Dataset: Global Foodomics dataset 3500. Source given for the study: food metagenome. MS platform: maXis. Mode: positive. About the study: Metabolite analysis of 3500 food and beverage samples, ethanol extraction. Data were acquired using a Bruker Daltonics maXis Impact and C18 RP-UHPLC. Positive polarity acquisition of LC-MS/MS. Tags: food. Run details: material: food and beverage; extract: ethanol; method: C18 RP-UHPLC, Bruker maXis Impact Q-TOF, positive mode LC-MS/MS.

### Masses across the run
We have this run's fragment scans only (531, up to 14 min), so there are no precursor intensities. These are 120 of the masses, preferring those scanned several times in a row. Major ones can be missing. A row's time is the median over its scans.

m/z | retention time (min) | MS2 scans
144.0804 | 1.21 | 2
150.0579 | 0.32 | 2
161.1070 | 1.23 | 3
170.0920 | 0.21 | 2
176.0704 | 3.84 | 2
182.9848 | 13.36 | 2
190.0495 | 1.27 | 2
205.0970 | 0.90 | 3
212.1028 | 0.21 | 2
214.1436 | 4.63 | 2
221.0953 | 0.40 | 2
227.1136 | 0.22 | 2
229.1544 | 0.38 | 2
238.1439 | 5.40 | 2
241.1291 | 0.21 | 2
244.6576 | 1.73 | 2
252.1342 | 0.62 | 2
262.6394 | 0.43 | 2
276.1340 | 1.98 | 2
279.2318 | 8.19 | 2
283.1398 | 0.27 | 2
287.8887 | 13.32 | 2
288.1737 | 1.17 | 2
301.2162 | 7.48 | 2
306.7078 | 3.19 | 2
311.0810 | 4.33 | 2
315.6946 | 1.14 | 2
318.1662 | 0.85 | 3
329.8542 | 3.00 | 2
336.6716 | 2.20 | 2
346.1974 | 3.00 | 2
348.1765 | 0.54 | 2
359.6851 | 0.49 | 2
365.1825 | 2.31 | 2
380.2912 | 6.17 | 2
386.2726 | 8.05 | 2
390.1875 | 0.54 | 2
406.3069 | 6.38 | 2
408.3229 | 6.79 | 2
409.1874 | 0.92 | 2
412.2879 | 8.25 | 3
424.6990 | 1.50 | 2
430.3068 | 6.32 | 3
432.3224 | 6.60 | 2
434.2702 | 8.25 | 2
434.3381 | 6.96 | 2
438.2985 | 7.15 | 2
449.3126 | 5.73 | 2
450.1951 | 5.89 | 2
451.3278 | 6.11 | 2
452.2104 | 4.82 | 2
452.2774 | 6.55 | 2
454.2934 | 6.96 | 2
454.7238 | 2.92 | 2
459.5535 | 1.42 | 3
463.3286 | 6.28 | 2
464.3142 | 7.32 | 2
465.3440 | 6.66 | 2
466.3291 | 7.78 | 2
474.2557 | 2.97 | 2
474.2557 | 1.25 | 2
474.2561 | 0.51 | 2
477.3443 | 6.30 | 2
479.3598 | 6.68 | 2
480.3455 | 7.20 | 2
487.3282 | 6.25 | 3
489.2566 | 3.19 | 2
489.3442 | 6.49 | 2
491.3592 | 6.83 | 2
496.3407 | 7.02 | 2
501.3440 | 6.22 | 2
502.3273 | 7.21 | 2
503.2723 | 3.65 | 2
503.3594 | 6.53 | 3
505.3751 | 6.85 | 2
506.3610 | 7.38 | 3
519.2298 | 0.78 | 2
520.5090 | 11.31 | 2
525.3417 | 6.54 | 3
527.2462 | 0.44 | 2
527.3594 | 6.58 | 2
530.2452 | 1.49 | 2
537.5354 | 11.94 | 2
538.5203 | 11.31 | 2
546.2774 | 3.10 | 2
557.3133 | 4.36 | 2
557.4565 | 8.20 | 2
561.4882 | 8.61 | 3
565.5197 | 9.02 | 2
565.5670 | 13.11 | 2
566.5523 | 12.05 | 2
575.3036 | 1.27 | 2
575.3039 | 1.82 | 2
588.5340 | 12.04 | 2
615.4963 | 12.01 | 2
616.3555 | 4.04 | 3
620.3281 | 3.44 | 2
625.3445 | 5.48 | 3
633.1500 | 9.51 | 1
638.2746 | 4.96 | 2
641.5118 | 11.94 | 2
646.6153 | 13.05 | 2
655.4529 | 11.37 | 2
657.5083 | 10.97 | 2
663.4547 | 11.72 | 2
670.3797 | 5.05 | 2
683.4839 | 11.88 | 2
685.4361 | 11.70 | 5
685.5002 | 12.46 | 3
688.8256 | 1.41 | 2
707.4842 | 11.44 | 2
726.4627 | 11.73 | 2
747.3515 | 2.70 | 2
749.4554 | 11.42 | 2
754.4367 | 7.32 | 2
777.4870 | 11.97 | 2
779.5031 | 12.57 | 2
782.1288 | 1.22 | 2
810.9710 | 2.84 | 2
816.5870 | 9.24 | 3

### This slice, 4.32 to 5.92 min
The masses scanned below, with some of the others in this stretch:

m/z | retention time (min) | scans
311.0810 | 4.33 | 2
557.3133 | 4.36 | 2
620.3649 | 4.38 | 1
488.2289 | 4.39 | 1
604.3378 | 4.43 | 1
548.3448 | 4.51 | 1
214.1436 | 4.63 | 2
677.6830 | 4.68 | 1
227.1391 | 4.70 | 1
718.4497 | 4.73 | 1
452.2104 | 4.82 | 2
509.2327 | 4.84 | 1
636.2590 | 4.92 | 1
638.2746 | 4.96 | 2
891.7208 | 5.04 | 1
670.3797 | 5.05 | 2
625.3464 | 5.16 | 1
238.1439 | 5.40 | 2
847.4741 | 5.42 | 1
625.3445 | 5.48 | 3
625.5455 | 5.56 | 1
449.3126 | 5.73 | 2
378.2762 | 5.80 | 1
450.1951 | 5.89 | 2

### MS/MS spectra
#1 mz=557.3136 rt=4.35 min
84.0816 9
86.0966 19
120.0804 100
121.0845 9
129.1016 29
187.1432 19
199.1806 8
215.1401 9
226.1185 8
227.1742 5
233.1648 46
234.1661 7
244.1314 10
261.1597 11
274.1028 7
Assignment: Low-mass fragments fit 120.0804 C8H10N+, 86.0966 C5H12N+, 84.0816 C5H10N+.

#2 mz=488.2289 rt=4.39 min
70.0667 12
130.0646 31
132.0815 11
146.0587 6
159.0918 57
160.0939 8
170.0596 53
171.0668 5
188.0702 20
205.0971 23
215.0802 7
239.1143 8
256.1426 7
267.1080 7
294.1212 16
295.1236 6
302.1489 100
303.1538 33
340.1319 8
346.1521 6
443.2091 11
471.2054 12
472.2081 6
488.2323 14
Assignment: [M+H]+ of C27H29N5O4; probably NC(Cc1c[nH]c2ccccc12)C(=O)N1CCCC1C(=O)NC(Cc1c[nH]c2ccccc12)C(=O)O or a near isomer. Estimated probability 0.74.
Peak assignments:
  130.0646: C9H8N+
  132.0815: C9H10N+
  159.0918: C10H11N2+
  170.0596: C11H8NO+
  171.0668: C9H7N4+
  188.0702: C11H10NO2+
  205.0971: C11H13N2O2+
  239.1143: C10H15N4O3+
  256.1426: C15H18N3O+
  267.1080: C11H15N4O4+
  302.1489: C16H20N3O3+
  340.1319: C23H18NO2+
  346.1521: C16H20N5O4+
  443.2091: C26H27N4O3+ (loss of CH3NO)
  488.2323: C27H30N5O4+ (precursor)

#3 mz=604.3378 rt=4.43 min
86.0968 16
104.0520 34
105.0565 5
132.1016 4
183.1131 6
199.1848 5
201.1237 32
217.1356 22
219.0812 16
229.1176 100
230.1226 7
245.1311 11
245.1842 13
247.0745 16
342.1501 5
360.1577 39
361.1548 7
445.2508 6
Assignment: Ion C27H50N5O8S+, likely [M+H]+ of C27H49N5O8S; structure open. Estimated probability 0.89.
Peak assignments:
  86.0968: C5H12N+
  104.0520: C4H10NS+
  132.1016: C6H14NO2+
  183.1131: C9H15N2O2+
  201.1237: C9H17N2O3+
  217.1356: C10H21N2OS+
  219.0812: C16H11O+
  229.1176: C10H17N2O4+
  360.1577: C15H26N3O5S+
  445.2508: C25H37N2O3S+

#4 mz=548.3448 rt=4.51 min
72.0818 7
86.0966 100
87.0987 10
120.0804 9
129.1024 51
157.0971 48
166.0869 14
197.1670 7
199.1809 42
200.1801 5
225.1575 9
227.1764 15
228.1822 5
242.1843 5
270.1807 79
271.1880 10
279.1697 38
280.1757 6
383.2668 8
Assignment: Ion C28H46N5O6+, likely [M+H]+ of C28H45N5O6; structure open. Estimated probability 1.00.
Peak assignments:
  86.0966: C5H12N+
  120.0804: C8H10N+
  129.1024: C6H13N2O+
  157.0971: C7H13N2O2+
  166.0869: C9H12NO2+
  199.1809: C11H23N2O+
  270.1807: C13H24N3O3+
  279.1697: C15H23N2O3+

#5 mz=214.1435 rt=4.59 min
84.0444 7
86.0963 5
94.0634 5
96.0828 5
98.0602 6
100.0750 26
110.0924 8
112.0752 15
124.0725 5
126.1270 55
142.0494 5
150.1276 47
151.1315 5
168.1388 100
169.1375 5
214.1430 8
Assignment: Ion C11H20NO3+, likely [M+H]+ of C11H19NO3; structure open. Estimated probability 0.97. Likely class: Carboxylic acids and derivatives.
Peak assignments:
  84.0444: C4H6NO+
  86.0963: C5H12N+
  98.0602: C5H8NO+
  100.0750: C5H10NO+
  112.0752: C6H10NO+
  126.1270: C8H16N+ (loss of C3H4O3)
  142.0494: C6H8NO3+ (loss of C5H12)
  150.1276: C10H16N+ (loss of CH2O2 + H2O)
  168.1388: C10H18NO+ (loss of CH2O2)
  214.1430: C11H20NO3+ (precursor)
Structure candidates for C11H19NO3 [M+H]+, most likely first:
  15% 4-methyl-2-[[(Z)-4-oxopent-2-en-2-yl]amino]pentanoic acid, CC(=O)C=C(C)NC(CC(C)C)C(=O)O
  9% CCC(C)C(NC(C)=CC(C)=O)C(=O)O (in silico)
  76% something else

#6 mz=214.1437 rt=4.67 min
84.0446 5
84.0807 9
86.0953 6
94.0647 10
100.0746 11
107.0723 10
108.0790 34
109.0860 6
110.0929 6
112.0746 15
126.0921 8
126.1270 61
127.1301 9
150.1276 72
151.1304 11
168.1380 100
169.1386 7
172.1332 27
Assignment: [M+H]+ of C11H19NO3; a weak lead is 4-methyl-2-[[(Z)-4-oxopent-2-en-2-yl]amino]pentanoic acid, CC(=O)C=C(C)NC(CC(C)C)C(=O)O or something close to it. Estimated probability 0.52. Likely class: Carboxylic acids and derivatives.
Peak assignments:
  84.0446: C4H6NO+
  84.0807: C5H10N+
  94.0647: C6H8N+
  100.0746: C5H10NO+
  112.0746: C6H10NO+
  126.0921: C7H12NO+ (loss of C4H8O2)
  126.1270: C8H16N+ (loss of C3H4O3)
  150.1276: C10H16N+ (loss of CH2O2 + H2O)
  168.1380: C10H18NO+ (loss of CH2O2)
  172.1332: C9H18NO2+ (loss of C2H2O)

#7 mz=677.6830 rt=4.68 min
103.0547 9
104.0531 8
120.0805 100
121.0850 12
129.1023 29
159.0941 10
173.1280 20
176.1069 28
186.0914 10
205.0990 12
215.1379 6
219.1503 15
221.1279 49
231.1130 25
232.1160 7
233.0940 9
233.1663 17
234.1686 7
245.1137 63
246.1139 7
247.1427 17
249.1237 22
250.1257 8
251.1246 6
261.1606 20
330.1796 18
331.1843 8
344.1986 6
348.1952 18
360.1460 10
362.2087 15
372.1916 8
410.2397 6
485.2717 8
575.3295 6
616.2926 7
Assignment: Low-mass fragments fit 129.1023 C6H13N2O+, 120.0805 C8H10N+, 103.0547 C8H7+.

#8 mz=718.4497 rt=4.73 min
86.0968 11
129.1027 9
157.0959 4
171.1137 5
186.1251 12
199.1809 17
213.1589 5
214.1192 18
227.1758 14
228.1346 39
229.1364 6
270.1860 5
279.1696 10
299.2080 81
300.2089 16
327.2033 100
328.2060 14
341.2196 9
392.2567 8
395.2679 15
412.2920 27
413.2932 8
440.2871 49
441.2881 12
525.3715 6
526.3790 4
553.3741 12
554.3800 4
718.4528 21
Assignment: Ion C36H60N7O8+, likely [M+H]+ of C36H59N7O8; structure open. Estimated probability 0.89. Likely class: Polypeptides.
Peak assignments:
  86.0968: C5H12N+
  129.1027: C6H13N2O+
  199.1809: C11H23N2O+
  213.1589: C11H21N2O2+
  214.1192: C9H16N3O3+
  227.1758: C12H23N2O2+
  228.1346: C10H18N3O3+
  270.1860: C18H24NO+
  279.1696: C15H23N2O3+
  299.2080: C14H27N4O3+
  327.2033: C15H27N4O4+
  395.2679: C25H35N2O2+
  440.2871: C21H38N5O5+
  525.3715: C33H45N6+
  718.4528: C36H60N7O8+ (precursor)

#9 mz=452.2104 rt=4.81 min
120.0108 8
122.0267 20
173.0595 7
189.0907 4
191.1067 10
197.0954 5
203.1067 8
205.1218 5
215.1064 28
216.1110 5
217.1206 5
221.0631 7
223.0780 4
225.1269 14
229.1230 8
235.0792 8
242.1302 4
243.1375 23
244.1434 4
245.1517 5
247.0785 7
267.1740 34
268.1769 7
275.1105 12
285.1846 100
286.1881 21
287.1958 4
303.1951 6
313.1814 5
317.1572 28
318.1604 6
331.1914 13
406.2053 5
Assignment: Ion C23H34NO6S+, likely [M+H]+ of C23H33NO6S; structure open. Estimated probability 0.92. Likely class: Prenol lipids.
Peak assignments:
  120.0108: C3H6NO2S+
  122.0267: C3H8NO2S+
  173.0595: C11H9O2+
  189.0907: C12H13O2+
  191.1067: C12H15O2+
  197.0954: C14H13O+
  203.1067: C13H15O2+
  205.1218: C13H17O2+
  215.1064: C14H15O2+
  221.0631: C12H13O2S+
  223.0780: C12H15O2S+
  225.1269: C16H17O+
  229.1230: C15H17O2+
  235.0792: C13H15O2S+
  243.1375: C16H19O2+
  247.0785: C14H15O2S+
  267.1740: C19H23O+
  275.1105: C16H19O2S+
  285.1846: C19H25O2+
  303.1951: C19H27O3+
  313.1814: C17H29O3S+
  317.1572: C19H25O2S+
  406.2053: C22H32NO4S+ (loss of CH2O2)

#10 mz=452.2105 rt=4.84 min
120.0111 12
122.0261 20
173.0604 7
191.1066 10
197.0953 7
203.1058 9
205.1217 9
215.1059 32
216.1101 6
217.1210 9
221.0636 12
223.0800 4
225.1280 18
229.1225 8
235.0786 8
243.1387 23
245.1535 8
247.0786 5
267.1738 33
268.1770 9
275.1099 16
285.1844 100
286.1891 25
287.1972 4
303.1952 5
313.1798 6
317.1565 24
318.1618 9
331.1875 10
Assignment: Ion C23H34NO6S+, likely [M+H]+ of C23H33NO6S; structure open. Estimated probability 0.92. Likely class: Prenol lipids.
Peak assignments:
  120.0111: C3H6NO2S+
  122.0261: C3H8NO2S+
  173.0604: C11H9O2+
  191.1066: C12H15O2+
  197.0953: C14H13O+
  203.1058: C13H15O2+
  205.1217: C13H17O2+
  215.1059: C14H15O2+
  217.1210: C14H17O2+
  221.0636: C12H13O2S+
  225.1280: C16H17O+
  229.1225: C15H17O2+
  235.0786: C13H15O2S+
  243.1387: C16H19O2+
  245.1535: C16H21O2+
  247.0786: C14H15O2S+
  267.1738: C19H23O+
  275.1099: C16H19O2S+
  285.1844: C19H25O2+
  303.1952: C19H27O3+
  313.1798: C20H25O3+
  317.1565: C19H25O2S+

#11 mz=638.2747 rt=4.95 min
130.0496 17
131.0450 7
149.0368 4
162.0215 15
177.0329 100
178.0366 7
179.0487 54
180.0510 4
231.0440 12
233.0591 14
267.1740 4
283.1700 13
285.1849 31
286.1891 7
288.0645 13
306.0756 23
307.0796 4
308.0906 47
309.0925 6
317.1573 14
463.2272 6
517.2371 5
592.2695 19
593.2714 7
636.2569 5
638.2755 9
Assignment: Mass differences fit CH2O2 to 592.2695. Low-mass fragments fit 130.0496 C5H8NO3+. Formula candidates: C26H44N3O15+, score 0.16.

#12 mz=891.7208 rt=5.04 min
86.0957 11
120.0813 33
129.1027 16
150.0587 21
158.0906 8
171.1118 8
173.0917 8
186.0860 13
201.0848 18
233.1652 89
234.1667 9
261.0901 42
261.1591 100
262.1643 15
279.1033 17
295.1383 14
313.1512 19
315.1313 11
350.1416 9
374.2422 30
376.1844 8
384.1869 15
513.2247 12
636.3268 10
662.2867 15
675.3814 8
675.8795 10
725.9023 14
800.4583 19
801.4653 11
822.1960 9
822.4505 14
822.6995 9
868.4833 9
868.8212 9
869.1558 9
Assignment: Low-mass fragments fit 173.0917 C7H13N2O3+, 129.1027 C6H13N2O+, 120.0813 C8H10N+, 86.0957 C5H12N+.

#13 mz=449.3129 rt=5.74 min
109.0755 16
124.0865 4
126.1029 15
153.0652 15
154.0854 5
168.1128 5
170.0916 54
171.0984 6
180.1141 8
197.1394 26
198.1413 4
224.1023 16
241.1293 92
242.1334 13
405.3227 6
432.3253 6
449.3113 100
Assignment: Low-mass fragments fit 170.0916 C7H12N3O2+, 109.0755 C6H9N2+. Formula candidates: C24H41N4O4+, score 0.50.

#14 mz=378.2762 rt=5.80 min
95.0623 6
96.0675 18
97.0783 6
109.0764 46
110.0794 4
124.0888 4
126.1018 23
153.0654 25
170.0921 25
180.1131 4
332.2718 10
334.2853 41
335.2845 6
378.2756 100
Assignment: Ion C21H36N3O3+, likely [M+H]+ of C21H35N3O3; structure open. Estimated probability 0.91. Likely class: Carboxylic acids and derivatives.
Peak assignments:
  109.0764: C6H9N2+
  126.1018: C6H12N3+
  153.0654: C7H9N2O2+
  170.0921: C7H12N3O2+
  180.1131: C9H14N3O+
  334.2853: C20H36N3O+ (loss of CO2)
  378.2756: C21H36N3O3+ (precursor)

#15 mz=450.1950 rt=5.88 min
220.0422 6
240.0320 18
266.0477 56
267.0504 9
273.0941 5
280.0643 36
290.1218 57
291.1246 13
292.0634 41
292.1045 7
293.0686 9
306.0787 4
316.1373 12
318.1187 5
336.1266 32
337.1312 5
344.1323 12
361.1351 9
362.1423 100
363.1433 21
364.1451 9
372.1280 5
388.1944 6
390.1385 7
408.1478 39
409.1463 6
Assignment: Tentative composition C23H32NO6S+. Estimated probability 0.75.
Peak assignments:
  220.0422: C11H10NO2S+
  240.0320: C10H10NO4S+
  266.0477: C12H12NO4S+
  273.0941: C16H17O2S+
  280.0643: C13H14NO4S+
  290.1218: C16H20NO2S+
  292.0634: C14H14NO4S+
  306.0787: C15H16NO4S+
  316.1373: C18H22NO2S+
  336.1266: C17H22NO4S+
  344.1323: C19H22NO3S+
  362.1423: C19H24NO4S+ (loss of C4H8O2)
  372.1280: C20H22NO4S+
  388.1944: C22H30NO3S+ (loss of CH2O3)
  390.1385: C20H24NO5S+ (loss of C3H8O)
  408.1478: C20H26NO6S+ (loss of C3H6)

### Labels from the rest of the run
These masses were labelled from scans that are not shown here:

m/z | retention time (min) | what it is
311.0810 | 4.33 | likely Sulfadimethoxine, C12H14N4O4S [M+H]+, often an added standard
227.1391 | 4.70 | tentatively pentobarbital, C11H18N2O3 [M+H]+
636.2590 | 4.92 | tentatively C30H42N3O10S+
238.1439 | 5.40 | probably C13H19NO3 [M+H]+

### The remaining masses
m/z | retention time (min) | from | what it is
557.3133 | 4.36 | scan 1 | unassigned
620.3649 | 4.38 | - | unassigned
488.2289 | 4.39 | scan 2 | likely NC(Cc1c[nH]c2ccccc12)C(=O)N1CCCC1C(=O)NC(Cc1c[nH]c2ccccc12)C(=O)O or an isomer, C27H29N5O4 [M+H]+
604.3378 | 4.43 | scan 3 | probably C27H49N5O8S [M+H]+
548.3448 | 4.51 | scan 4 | probably C28H45N5O6 [M+H]+
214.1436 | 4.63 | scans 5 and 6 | tentatively 4-methyl-2-[[(Z)-4-oxopent-2-en-2-yl]amino]pentanoic acid or an isomer, C11H19NO3 [M+H]+
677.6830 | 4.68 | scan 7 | unassigned
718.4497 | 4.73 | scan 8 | probably C36H59N7O8 [M+H]+
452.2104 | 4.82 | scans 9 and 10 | probably C23H33NO6S [M+H]+
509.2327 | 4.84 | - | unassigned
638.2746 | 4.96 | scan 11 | unassigned
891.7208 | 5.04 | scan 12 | unassigned
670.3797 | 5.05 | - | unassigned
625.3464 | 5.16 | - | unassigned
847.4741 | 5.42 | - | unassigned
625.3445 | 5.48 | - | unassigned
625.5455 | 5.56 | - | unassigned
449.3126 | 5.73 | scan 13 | unassigned
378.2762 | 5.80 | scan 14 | probably C21H35N3O3 [M+H]+
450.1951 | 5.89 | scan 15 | tentatively C23H32NO6S+